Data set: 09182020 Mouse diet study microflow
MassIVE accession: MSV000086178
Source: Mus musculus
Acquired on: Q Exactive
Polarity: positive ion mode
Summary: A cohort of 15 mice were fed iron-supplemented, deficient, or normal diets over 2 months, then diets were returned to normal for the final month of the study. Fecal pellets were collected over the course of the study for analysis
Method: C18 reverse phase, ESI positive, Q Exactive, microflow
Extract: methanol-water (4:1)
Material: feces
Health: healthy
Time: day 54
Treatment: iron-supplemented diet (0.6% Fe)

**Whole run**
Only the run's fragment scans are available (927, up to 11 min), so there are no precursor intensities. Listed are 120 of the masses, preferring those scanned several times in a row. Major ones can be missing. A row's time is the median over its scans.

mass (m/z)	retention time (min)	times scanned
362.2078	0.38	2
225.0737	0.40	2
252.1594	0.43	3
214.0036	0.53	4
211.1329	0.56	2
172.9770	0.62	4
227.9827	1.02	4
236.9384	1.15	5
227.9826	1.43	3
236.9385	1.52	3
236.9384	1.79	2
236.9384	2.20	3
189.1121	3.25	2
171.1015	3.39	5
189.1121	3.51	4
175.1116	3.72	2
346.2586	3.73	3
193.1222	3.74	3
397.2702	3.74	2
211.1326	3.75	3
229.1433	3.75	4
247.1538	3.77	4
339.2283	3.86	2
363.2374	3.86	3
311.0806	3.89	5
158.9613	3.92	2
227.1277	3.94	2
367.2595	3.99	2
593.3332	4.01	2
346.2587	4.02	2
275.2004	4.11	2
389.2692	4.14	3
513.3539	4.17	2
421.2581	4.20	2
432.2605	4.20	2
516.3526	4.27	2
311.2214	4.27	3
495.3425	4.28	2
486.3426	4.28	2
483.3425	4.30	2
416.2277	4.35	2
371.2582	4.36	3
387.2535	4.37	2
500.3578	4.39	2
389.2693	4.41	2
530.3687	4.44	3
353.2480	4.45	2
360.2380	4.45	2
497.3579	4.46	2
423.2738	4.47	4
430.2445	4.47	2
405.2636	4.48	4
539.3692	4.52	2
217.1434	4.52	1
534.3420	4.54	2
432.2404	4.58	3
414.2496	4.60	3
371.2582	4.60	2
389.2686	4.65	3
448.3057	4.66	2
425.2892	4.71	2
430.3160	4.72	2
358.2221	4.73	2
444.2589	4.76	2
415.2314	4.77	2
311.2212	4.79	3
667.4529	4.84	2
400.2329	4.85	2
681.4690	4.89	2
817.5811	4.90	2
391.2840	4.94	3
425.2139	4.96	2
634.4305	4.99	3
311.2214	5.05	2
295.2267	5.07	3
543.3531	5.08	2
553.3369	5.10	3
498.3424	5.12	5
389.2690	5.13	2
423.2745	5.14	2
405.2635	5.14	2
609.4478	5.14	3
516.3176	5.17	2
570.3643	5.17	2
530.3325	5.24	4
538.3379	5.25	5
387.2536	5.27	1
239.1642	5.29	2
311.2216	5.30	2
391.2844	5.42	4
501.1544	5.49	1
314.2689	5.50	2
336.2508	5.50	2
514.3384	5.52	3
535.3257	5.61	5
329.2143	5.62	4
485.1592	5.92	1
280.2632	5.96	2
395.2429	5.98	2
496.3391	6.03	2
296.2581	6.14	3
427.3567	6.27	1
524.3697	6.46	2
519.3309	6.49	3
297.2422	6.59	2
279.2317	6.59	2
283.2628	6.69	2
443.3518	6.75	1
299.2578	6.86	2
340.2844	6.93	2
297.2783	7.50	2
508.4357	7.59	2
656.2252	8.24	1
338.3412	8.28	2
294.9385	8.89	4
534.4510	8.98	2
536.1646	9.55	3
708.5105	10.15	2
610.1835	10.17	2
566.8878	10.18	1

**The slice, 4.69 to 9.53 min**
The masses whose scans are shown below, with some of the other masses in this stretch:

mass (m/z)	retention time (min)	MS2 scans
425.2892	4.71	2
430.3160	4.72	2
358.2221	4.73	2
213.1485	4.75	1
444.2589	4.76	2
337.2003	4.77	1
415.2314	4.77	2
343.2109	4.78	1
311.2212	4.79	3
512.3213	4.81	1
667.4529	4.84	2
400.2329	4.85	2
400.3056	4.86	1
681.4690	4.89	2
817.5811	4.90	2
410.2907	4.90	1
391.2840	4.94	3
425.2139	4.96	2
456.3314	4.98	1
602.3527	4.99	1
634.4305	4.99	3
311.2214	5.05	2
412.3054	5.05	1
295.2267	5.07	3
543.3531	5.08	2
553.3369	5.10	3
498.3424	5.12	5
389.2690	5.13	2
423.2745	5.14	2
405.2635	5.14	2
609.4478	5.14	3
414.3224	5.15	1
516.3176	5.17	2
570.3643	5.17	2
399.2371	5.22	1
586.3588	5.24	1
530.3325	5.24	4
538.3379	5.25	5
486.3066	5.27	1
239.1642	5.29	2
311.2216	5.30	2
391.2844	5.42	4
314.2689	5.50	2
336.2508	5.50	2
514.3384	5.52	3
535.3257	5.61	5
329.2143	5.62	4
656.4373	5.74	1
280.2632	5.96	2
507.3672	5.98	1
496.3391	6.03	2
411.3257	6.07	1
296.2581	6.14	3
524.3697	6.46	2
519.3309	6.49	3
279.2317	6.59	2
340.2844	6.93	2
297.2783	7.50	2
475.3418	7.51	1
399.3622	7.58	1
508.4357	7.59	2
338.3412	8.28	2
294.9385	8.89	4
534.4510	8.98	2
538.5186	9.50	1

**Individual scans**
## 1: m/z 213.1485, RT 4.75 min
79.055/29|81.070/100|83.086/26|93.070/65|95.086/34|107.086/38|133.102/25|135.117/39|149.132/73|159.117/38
Ion formula C12H21O3+; adduct and structure open.

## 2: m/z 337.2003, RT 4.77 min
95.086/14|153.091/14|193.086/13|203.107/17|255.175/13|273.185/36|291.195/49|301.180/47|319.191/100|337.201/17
Fragments: 319.191 C19H27O4+, 301.180 C19H25O3+, 291.195 C18H27O3+. Ion formula C19H29O5+; adduct and structure open.

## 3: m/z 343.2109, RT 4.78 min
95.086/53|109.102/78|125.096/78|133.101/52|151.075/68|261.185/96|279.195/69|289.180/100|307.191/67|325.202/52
Ion formula C18H31O6+; adduct and structure open.

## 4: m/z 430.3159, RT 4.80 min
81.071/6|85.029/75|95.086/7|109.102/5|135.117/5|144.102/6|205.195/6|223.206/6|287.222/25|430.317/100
Peaks explained: 287.222 C16H31O4+, 223.206 C15H27O+, 205.195 C15H25+, 95.086 C7H11+, 85.029 C4H5O2+, 81.071 C6H9+. Fragments are those of a acylcarnitine. Mass fits CAR 16:1;O2, C23H43NO6, as [M+H]+. Only the carbons, unsaturation and extra oxygens of the chain are known.

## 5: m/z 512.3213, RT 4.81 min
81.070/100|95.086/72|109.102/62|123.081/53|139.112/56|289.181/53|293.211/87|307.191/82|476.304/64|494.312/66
Ion formula probably C27H46NO8+.

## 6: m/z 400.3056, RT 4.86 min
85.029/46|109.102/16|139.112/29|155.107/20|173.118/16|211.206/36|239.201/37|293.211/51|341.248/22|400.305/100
[M+H]+ of CAR 15:1;O, C22H41NO5 (rule-based lipid annotation).

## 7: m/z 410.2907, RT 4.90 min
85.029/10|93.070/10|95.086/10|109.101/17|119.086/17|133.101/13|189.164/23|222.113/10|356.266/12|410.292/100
[M+H]+ of CAR 16:3;O, C23H39NO5 (rule-based lipid annotation).

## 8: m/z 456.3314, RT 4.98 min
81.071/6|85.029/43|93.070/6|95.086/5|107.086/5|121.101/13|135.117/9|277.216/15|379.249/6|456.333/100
Level 3: CAR 18:2;O2 | C25H45NO6 | [M+H]+. Only the carbons, unsaturation and extra oxygens of the chain are known.

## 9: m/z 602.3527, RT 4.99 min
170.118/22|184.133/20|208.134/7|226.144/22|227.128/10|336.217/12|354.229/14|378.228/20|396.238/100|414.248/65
Peaks explained: 414.248 C21H36NO7+, 396.238 C21H34NO6+, 378.228 C21H32NO5+, 226.144 C12H20NO3+, 184.133 C10H18NO2+, 170.118 C9H16NO2+. Ion formula probably C30H52NO11+.

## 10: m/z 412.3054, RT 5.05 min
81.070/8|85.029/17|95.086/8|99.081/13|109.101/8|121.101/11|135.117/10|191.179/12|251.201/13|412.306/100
Peaks explained: 251.201 C16H27O2+, 85.029 C4H5O2+. acylcarnitine; CAR 16:2;O; C23H41NO5; [M+H]+. The places of the oxygens and of any double bond are not determined.

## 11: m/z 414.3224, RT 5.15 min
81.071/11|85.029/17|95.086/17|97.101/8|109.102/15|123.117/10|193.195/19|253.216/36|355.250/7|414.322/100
[M+H]+ of CAR 16:1;O, C23H43NO5 (rule-based lipid annotation).

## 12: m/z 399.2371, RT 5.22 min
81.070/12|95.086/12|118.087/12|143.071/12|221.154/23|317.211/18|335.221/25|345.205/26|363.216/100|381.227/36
Ion formula C21H35O7+; adduct and structure open.

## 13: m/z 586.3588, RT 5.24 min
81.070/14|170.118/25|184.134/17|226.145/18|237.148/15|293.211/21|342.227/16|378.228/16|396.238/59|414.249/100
Fragment formulas: 414.249 C21H36NO7+, 396.238 C21H34NO6+, 170.118 C9H16NO2+. The ion is best explained as C30H52NO10+.

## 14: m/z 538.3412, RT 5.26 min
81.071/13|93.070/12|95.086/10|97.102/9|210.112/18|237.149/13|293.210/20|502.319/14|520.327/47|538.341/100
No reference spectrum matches. No confident formula. By mass alone: 97.102 C7H13+, 95.086 C7H11+, 93.070 C7H9+, 81.071 C6H9+.

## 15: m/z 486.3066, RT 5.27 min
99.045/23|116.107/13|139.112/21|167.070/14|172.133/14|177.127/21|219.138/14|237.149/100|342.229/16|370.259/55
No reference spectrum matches. Formula candidates: C25H44NO8+ 0.50. By mass alone: 139.112 C9H15O+, 116.107 C6H14NO+, 99.045 C5H7O2+.

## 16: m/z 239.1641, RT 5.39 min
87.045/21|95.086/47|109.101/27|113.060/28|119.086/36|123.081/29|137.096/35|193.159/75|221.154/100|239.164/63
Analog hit: 5-hydroxyculmorin | CC1(C)C(O)CCC2(C)C3C(O)CC2(C)C(O)C31 | [M+H-H2O]+ | delta +1.9793 | +O -CH2. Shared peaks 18, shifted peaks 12. Ion formula C14H23O3+. The link is tentative.

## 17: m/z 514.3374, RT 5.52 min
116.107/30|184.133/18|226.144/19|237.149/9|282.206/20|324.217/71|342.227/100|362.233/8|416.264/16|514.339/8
Peaks explained: 342.227 C18H32NO5+, 324.217 C18H30NO4+, 116.107 C6H14NO+. Level 4: C27H47NO8 | [M+H]+.

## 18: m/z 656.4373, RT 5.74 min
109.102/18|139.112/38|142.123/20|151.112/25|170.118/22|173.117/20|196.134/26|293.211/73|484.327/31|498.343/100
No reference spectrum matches. Formula candidates: C35H62NO10+ 0.49. By mass alone: 173.117 C9H17O3+, 170.118 C9H16NO2+, 151.112 C10H15O+, 142.123 C8H16NO+, 139.112 C9H15O+.

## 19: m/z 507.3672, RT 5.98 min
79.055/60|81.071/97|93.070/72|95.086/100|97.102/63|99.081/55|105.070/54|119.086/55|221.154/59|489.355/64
Ion formula C30H51O6+; adduct and structure open.

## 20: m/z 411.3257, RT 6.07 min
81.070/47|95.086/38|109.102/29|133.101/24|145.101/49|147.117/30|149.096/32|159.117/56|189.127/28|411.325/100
Peaks explained: 159.117 C12H15+, 149.096 C10H13O+, 147.117 C11H15+, 145.101 C11H13+, 95.086 C7H11+, 81.070 C6H9+. Ion formula C28H43O2+; adduct and structure open. Class: Steroids and steroid derivatives.

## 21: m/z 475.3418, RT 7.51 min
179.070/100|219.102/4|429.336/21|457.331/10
Ion formula C29H47O5+; adduct and structure open.

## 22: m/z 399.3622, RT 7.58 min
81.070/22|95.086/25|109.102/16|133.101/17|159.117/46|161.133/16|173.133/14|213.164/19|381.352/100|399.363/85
Ion formula C28H47O+; adduct and structure open. Class: Steroids and steroid derivatives. Possibly formed in the source.

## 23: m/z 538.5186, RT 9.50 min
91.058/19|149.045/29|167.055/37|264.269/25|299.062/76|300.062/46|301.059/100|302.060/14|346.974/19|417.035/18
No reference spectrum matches. No confident formula. By mass alone: 149.045 C5H9O5+.

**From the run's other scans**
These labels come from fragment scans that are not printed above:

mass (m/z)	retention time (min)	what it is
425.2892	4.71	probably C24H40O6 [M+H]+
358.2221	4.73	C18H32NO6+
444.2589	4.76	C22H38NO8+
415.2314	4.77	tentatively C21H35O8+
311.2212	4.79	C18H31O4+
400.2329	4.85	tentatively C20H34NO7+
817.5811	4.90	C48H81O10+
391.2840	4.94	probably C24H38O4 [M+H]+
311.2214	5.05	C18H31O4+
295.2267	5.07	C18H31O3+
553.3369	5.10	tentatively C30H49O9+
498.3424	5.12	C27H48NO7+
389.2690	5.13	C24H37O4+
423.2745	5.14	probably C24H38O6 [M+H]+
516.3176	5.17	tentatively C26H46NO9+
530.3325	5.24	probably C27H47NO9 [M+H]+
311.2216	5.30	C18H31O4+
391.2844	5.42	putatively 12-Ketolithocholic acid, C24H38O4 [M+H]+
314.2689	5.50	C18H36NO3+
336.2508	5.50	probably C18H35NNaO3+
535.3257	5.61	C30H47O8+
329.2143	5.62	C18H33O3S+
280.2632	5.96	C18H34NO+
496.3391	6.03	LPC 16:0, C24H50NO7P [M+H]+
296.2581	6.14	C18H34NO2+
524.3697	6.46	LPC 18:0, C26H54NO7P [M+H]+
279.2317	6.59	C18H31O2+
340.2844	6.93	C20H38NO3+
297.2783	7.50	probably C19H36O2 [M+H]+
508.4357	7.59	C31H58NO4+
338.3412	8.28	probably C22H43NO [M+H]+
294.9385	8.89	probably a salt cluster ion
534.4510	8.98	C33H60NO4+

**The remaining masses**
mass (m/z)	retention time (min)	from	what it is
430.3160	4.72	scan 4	CAR 16:1;O2, C23H43NO6 [M+H]+
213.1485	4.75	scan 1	C12H21O3+
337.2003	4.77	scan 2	C19H29O5+
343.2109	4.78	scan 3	C18H31O6+
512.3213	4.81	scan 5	tentatively C27H46NO8+
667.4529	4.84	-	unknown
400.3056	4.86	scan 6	CAR 15:1;O, C22H41NO5 [M+H]+
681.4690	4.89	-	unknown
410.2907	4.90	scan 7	CAR 16:3;O, C23H39NO5 [M+H]+
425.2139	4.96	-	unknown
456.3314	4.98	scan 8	CAR 18:2;O2, C25H45NO6 [M+H]+
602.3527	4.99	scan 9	tentatively C30H52NO11+
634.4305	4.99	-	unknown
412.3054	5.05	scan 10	CAR 16:2;O, C23H41NO5 [M+H]+
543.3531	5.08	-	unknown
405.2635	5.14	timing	probably [M+H-H2O]+ of the molecule that gives 423.2745 (C24H38O6)
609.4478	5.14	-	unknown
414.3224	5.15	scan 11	CAR 16:1;O, C23H43NO5 [M+H]+
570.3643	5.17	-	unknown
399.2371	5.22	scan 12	C21H35O7+
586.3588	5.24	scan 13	C30H52NO10+
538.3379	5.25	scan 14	unknown
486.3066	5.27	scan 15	unknown
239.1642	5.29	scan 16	C14H23O3+
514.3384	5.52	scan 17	probably C27H47NO8 [M+H]+
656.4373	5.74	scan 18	unknown
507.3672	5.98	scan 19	C30H51O6+
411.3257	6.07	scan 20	C28H43O2+
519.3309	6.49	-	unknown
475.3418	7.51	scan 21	C29H47O5+
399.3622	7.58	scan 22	C28H47O+
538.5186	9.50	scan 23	unknown

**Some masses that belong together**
- At 5.14 min, 2 masses probably come from one molecule, C24H38O6: 423.2745 [M+H]+ and 405.2635 [M+H-H2O]+.